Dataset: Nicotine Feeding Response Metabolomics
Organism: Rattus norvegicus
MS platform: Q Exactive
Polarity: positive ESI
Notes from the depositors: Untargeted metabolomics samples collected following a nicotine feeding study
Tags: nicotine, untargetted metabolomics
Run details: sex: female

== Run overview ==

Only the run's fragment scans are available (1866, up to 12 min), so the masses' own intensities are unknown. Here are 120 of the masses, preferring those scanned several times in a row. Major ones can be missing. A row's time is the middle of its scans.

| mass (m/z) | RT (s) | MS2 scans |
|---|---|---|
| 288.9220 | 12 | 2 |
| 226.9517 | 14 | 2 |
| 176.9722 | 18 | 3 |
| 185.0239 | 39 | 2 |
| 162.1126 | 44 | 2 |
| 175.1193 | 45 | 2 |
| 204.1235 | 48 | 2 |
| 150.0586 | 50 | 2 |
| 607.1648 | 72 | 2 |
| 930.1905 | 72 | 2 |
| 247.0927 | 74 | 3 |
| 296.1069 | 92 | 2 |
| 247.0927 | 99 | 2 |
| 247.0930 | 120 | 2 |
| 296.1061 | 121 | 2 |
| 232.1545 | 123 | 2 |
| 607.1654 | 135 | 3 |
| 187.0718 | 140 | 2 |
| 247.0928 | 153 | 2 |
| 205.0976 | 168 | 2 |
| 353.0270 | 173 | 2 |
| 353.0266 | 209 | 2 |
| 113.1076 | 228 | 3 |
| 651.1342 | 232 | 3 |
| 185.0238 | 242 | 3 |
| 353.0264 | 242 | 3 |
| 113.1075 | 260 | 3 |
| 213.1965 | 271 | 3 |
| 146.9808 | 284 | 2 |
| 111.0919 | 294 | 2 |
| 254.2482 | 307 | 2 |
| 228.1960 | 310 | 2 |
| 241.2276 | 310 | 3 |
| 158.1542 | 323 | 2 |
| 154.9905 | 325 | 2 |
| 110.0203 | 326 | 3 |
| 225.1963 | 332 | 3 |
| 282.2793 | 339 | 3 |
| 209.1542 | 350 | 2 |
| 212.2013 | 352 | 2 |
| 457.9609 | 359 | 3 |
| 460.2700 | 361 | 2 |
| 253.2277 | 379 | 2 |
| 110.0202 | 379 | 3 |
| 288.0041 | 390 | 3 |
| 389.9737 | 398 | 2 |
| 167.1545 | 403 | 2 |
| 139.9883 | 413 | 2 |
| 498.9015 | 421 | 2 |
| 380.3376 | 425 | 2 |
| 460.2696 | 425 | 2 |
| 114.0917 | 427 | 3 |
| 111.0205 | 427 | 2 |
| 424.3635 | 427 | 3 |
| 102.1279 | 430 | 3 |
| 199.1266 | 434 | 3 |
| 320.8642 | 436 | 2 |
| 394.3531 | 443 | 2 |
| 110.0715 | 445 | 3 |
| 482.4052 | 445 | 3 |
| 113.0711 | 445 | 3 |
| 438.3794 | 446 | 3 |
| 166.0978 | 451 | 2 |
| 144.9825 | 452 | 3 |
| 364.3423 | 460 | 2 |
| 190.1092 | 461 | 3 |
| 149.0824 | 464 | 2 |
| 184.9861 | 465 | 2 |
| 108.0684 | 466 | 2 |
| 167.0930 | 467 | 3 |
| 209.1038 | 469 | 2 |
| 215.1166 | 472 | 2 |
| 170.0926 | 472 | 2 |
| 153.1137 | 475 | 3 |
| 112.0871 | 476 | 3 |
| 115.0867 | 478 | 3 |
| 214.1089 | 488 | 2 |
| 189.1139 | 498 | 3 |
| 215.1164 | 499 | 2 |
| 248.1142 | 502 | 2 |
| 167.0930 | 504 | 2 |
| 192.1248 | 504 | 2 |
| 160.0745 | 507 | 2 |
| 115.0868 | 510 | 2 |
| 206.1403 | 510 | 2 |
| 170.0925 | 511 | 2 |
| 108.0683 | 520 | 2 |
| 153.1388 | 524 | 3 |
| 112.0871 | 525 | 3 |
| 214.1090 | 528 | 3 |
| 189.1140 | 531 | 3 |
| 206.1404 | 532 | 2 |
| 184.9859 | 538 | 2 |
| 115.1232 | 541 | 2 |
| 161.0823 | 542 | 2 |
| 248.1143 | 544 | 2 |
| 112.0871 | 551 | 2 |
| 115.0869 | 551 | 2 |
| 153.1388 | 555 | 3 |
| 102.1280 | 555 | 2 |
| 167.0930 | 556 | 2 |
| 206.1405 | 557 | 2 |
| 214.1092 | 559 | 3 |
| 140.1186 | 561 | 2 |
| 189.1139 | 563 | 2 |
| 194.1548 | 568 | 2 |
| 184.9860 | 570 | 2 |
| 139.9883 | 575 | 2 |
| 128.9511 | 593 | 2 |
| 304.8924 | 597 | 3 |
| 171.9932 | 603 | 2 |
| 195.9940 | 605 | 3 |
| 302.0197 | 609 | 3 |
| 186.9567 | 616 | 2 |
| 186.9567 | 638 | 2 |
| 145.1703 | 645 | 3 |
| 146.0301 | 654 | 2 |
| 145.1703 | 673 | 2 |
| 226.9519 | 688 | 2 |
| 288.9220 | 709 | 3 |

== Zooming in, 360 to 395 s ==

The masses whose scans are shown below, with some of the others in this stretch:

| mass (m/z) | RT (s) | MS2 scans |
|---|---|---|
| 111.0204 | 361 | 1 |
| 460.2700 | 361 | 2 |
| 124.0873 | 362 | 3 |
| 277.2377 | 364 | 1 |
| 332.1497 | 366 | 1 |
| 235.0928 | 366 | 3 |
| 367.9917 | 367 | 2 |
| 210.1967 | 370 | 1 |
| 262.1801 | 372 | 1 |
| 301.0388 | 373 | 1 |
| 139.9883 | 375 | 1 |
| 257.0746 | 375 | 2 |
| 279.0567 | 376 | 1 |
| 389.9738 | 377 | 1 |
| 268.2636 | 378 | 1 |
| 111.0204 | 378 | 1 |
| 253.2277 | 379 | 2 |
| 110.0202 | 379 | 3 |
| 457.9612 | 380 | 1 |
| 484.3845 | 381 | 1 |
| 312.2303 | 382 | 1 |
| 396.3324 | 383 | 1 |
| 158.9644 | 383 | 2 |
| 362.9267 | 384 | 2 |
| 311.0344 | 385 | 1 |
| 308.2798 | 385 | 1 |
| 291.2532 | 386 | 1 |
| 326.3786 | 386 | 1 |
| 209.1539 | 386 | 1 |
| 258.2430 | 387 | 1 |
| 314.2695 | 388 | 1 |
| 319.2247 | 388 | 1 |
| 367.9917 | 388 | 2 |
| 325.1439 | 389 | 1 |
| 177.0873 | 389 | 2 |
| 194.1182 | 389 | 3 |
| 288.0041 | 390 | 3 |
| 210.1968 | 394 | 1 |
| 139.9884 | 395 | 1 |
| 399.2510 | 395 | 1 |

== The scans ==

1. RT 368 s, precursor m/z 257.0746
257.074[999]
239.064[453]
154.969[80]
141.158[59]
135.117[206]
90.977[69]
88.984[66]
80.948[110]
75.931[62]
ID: Tentatively Ethylenediaminetriacetic acid, O=C(O)CNCCN(CC(=O)O)CC(=O)O (C8H14N2O6, [M+Na]+). Estimated probability 0.66. Class: Carboxylic acids and derivatives. This ion alone may not settle the call.
Annotated peaks: 257.074: precursor; 239.064: C8H12N2NaO5+; 154.969: C2N2NaO5+

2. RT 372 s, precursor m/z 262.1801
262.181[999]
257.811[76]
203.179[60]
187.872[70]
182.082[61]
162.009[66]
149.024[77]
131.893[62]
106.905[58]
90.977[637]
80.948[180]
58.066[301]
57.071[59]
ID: Best ion formula, uncertain: C16H24NO2+. This ion alone may not settle the call.

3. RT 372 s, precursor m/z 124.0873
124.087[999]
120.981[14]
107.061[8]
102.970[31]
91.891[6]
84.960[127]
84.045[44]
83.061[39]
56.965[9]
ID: Best ion formula, uncertain: C6H10N3+. The call may need more than this one scan.

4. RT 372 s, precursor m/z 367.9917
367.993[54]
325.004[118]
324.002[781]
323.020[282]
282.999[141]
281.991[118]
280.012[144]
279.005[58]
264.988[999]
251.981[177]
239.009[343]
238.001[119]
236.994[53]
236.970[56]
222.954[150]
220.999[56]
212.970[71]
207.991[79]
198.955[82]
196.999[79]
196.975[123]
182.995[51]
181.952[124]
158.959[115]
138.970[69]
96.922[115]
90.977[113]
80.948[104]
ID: Reads as metal adduct ion. Estimated probability 0.78.

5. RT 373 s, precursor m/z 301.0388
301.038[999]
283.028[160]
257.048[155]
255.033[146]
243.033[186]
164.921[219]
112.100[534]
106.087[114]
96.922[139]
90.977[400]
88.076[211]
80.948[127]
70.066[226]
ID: Neutral losses: H2O to 283.028, CO2 to 257.048, CH2O2 to 255.033. Low-mass fragments fit 88.076 C4H10NO+, 70.066 C4H8N+.

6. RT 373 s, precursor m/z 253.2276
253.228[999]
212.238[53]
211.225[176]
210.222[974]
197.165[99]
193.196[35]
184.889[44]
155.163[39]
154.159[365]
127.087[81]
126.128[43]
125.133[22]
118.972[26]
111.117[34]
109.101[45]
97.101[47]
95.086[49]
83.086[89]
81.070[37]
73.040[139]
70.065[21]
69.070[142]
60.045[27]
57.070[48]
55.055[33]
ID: Best ion formula, uncertain: C15H29N2O+. This scan alone may not settle the call. Estimated probability 0.76.
Annotated peaks: 253.228: precursor; 210.222: C14H28N+; 197.165: C11H21N2O+; 154.159: C10H20N+; 127.087: C6H11N2O+; 126.128: C8H16N+; 109.101: C8H13+; 97.101: C7H13+; 95.086: C7H11+; 83.086: C6H11+; 73.040: C2H5N2O+; 69.070: C5H9+; 57.070: C4H9+

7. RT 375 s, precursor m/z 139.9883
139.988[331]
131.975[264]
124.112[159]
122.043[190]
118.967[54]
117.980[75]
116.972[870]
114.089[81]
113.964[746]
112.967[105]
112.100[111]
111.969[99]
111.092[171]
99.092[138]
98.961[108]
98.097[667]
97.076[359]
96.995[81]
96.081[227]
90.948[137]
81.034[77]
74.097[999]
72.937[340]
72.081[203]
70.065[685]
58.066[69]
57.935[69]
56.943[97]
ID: Reads as inorganic or metal-containing ion. This scan alone may not settle the call. Estimated probability 0.78.

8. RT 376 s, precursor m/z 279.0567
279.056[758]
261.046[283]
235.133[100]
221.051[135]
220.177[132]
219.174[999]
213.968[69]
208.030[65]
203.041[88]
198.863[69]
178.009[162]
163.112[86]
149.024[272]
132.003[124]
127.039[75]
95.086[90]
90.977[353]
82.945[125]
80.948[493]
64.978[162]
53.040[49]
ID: Appears at about the same time as scan 1, and the two masses fit one molecule, C8H14N2O6, as [M+Na]+ there and [M+2Na-H]+ here. Without that clue: Neutral losses: H2O to 261.046. Low-mass fragments fit 127.039 C6H7O3+.

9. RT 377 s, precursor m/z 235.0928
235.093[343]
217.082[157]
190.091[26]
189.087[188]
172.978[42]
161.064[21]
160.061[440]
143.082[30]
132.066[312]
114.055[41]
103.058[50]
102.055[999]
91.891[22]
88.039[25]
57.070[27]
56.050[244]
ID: Likely Ethylenediaminetriacetic acid, O=C(O)CNCCN(CC(=O)O)CC(=O)O (C8H14N2O6, [M+H]+). Estimated probability 0.71. Class: Carboxylic acids and derivatives.
Candidates for C8H14N2O6 [M+H]+, with the chance of each: Ethylenediaminetriacetic acid, O=C(O)CNCCN(CC(=O)O)CC(=O)O 71%; something else 29%
Annotated peaks: 235.093: precursor; 217.082: C8H13N2O5+; 189.087: C7H13N2O4+; 160.061: C6H10NO4+ from *CCN(CC(=O)O)CC(=O)O; 132.066: C5H10NO3+; 114.055: C5H8NO2+; 102.055: C4H8NO2+ from *CCNCC(=O)O; 56.050: C3H6N+

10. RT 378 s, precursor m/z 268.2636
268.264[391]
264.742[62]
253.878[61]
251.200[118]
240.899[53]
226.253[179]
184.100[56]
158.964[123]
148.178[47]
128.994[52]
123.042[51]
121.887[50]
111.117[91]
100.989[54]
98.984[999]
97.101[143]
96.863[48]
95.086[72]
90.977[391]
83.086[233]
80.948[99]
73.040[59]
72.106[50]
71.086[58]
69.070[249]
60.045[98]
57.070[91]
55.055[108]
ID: Best ion formula, uncertain: C17H34NO+. This scan alone may not settle the call. Much of the strong signal is not assigned to this ion.

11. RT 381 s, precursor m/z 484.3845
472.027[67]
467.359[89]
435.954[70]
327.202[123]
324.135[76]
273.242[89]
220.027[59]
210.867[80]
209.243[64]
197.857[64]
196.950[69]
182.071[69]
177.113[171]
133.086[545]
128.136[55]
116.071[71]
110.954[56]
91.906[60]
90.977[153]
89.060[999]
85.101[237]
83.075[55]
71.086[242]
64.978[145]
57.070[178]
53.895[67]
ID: [M+NH4]+ of C24H50O8; a weak lead is CCCCCCCCCCOCCOCCOCCOCCOCCOCCOCCO or something close to it. Estimated probability 0.66. Class: Organooxygen compounds.
Annotated peaks: 467.359: C24H51O8+; 327.202: C14H31O8+; 177.113: C8H17O4+; 133.086: C6H13O3+; 89.060: C4H9O2+; 85.101: C6H13+; 71.086: C5H11+; 57.070: C4H9+

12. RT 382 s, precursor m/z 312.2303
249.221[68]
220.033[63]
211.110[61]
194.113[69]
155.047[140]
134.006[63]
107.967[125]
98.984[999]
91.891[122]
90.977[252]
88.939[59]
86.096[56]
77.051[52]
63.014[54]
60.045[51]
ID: C14H35NO4P+; most likely C14H31O4P as [M+NH4]+. No structure assigned. Estimated probability 0.82. Class: Organic phosphoric acids and derivatives.
Candidates for C14H31O4P [M+NH4]+, with the chance of each: dibutyl hexyl phosphate, CCCCCCOP(=O)(OCCCC)OCCCC 27%; something else 73%
Annotated peaks: 211.110: C8H20O4P+; 155.047: C4H12O4P+; 98.984: H4O4P+

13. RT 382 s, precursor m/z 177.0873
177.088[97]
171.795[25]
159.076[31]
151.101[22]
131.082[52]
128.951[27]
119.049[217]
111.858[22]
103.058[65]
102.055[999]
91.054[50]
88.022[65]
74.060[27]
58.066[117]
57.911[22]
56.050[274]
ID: Likely Ethylenediaminediacetic acid, O=C(O)CNCCNCC(=O)O (C6H12N2O4, [M+H]+). Estimated probability 0.71. Class: Carboxylic acids and derivatives.
Candidates for C6H12N2O4 [M+H]+, with the chance of each: Ethylenediaminediacetic acid, O=C(O)CNCCNCC(=O)O 71%; 2-[2-aminoethyl(carboxymethyl)amino]acetic acid, NCCN(CC(=O)O)CC(=O)O 11%; something else 18%
Annotated peaks: 177.088: precursor; 131.082: C5H11N2O2+; 102.055: C4H8NO2+ from *CCNCC(=O)O; 58.066: C3H8N+; 56.050: C3H6N+

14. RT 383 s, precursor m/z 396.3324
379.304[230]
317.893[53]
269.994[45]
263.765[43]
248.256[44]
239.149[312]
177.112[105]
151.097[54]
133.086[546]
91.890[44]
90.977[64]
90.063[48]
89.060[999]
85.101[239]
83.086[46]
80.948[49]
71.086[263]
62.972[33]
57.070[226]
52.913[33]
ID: [M+NH4]+ of C20H42O6; a weak lead is 2-[2-[2-[2-(2-decoxyethoxy)ethoxy]ethoxy]ethoxy]ethanol, CCCCCCCCCCOCCOCCOCCOCCOCCO or something close to it. Estimated probability 0.51. Class: Organooxygen compounds.
Annotated peaks: 239.149: C10H23O6+; 177.112: C8H17O4+; 151.097: C6H15O4+; 133.086: C6H13O3+; 89.060: C4H9O2+; 85.101: C6H13+; 83.086: C6H11+; 71.086: C5H11+; 57.070: C4H9+

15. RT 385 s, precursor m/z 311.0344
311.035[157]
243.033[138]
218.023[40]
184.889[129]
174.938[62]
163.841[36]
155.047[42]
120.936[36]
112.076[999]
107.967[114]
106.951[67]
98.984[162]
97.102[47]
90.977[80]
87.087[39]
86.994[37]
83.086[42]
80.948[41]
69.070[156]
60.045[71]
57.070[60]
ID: Low-mass fragments fit 69.070 C5H9+, 60.045 C2H6NO+, 57.070 C4H9+.

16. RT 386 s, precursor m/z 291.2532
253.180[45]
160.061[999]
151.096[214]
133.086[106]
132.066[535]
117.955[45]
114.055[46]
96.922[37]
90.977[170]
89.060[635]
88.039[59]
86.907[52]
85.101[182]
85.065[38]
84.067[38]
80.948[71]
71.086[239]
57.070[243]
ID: Ion formula C16H35O4+; adduct and structure open. Much of the strong signal is not assigned to this ion.

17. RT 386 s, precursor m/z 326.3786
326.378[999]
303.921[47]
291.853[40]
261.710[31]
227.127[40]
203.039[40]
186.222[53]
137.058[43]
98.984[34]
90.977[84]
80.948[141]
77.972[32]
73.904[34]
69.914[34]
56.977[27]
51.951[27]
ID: Ion formula C22H48N+; adduct and structure open. This scan alone may not settle the call.

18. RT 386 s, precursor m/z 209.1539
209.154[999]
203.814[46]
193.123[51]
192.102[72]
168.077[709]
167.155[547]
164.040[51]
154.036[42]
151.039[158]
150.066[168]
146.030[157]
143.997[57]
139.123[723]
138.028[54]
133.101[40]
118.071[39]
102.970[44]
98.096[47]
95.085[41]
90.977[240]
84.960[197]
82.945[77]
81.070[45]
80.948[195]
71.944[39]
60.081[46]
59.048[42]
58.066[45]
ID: Best ion formula, uncertain: C13H21O2+. The call may need more than this one scan. Much of the strong signal is not assigned to this ion.

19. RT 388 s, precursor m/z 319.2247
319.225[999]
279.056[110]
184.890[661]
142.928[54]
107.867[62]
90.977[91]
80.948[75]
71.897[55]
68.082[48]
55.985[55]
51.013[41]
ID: Ion formula C18H32NaO3+; adduct and structure open. This ion alone may not settle the call.

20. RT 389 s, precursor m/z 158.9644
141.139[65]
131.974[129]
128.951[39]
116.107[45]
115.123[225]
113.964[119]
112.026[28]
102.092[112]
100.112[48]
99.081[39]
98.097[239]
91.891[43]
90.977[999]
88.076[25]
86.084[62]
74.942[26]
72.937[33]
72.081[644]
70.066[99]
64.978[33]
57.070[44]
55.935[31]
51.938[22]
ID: Reads as salt cluster ion. This scan alone may not settle the call. Estimated probability 0.78.

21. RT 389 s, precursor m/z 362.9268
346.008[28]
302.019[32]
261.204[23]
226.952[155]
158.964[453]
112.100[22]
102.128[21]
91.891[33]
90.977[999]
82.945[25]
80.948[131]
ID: Reads as salt cluster ion. Estimated probability 0.80.

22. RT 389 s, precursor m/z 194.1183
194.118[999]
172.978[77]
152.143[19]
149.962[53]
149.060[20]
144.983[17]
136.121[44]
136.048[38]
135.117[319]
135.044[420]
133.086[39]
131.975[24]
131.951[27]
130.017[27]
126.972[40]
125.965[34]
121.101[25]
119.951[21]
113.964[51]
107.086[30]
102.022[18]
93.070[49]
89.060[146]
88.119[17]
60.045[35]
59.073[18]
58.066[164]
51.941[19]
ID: Best ion formula, uncertain: C11H16NO2+. Estimated probability 0.80.
Annotated peaks: 194.118: precursor; 149.060: C9H9O2+; 135.117: C10H15+; 135.044: C8H7O2+; 121.101: C9H13+; 107.086: C8H11+; 93.070: C7H9+; 60.045: C2H6NO+; 58.066: C3H8N+

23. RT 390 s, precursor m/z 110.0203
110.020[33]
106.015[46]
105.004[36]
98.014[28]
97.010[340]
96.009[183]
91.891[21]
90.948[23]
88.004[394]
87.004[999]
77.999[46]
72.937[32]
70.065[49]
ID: Reads as inorganic or metal-containing ion. Estimated probability 0.91.

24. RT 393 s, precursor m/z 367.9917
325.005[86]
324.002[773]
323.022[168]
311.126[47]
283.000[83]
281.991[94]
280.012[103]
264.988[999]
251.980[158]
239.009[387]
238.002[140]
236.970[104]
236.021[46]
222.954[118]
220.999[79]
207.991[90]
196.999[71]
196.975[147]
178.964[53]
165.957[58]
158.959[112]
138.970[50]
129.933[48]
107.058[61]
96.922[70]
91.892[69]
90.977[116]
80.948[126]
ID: Reads as metal adduct ion. Estimated probability 0.78.

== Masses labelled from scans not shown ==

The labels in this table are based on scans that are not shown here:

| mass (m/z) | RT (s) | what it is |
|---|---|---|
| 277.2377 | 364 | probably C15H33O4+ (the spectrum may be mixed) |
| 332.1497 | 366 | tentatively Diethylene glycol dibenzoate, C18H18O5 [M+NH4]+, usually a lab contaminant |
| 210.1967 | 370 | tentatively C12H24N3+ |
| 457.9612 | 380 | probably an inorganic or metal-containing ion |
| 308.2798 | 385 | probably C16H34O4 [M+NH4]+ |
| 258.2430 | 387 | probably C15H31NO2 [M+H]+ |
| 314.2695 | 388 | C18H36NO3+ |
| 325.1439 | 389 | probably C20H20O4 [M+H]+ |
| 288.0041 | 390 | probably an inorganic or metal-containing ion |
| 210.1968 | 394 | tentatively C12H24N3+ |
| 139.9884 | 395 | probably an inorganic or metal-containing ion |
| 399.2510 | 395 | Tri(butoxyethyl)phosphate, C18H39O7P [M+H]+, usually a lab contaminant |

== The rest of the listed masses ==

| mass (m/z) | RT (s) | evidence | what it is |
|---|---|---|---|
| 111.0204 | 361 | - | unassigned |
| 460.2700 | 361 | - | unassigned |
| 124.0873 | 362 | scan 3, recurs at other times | tentatively C6H10N3+ (perhaps background, or a peak's tail) |
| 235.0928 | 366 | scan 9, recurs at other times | likely Ethylenediaminetriacetic acid, C8H14N2O6 [M+H]+ (perhaps background, or a peak's tail) |
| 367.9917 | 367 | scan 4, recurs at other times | probably a metal adduct ion (perhaps background, or a peak's tail) |
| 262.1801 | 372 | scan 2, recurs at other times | tentatively C16H24NO2+ (perhaps background, or a peak's tail) |
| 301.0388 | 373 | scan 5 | unassigned |
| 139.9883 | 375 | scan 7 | probably an inorganic or metal-containing ion |
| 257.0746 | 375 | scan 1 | tentatively Ethylenediaminetriacetic acid, C8H14N2O6 [M+Na]+ |
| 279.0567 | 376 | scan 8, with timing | probably [M+2Na-H]+ of the molecule that gives 257.0746 (tentatively Ethylenediaminetriacetic acid) |
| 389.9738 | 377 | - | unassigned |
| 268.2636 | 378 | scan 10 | tentatively C17H34NO+ (the spectrum may be mixed) |
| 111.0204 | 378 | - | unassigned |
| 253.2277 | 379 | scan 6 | tentatively C15H29N2O+ |
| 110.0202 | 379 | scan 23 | probably an inorganic or metal-containing ion |
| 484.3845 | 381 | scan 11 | tentatively CCCCCCCCCCOCCOCCOCCOCCOCCOCCOCCO or an isomer, C24H50O8 [M+NH4]+, usually a lab contaminant |
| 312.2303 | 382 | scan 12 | probably C14H31O4P [M+NH4]+ |
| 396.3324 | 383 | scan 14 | tentatively 2-[2-[2-[2-(2-decoxyethoxy)ethoxy]ethoxy]ethoxy]ethanol or an isomer, C20H42O6 [M+NH4]+, usually a lab contaminant |
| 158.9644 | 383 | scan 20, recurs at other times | probably a salt cluster ion (perhaps background, or a peak's tail) |
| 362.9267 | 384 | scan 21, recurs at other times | probably a salt cluster ion (perhaps background, or a peak's tail) |
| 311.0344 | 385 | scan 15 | unassigned |
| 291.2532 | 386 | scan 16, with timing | probably [M+H]+ of the molecule that gives 308.2798 (C16H34O4) |
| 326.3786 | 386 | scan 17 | probably C22H48N+ |
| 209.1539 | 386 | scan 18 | tentatively C13H21O2+ (the spectrum may be mixed) |
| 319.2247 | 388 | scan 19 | probably C18H32NaO3+ |
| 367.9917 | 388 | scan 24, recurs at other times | probably a metal adduct ion (perhaps background, or a peak's tail) |
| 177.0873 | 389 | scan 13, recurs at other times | likely Ethylenediaminediacetic acid, C6H12N2O4 [M+H]+ (perhaps background, or a peak's tail) |
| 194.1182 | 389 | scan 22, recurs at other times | tentatively C11H16NO2+ (perhaps background, or a peak's tail) |

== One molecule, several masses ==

- At 375 s, 2 masses probably come from one molecule, tentatively Ethylenediaminetriacetic acid (C8H14N2O6): 257.0746 [M+Na]+ and 279.0567 [M+2Na-H]+.
- At 385 s, 2 masses probably come from one molecule, C16H34O4: 308.2798 [M+NH4]+ and 291.2532 [M+H]+.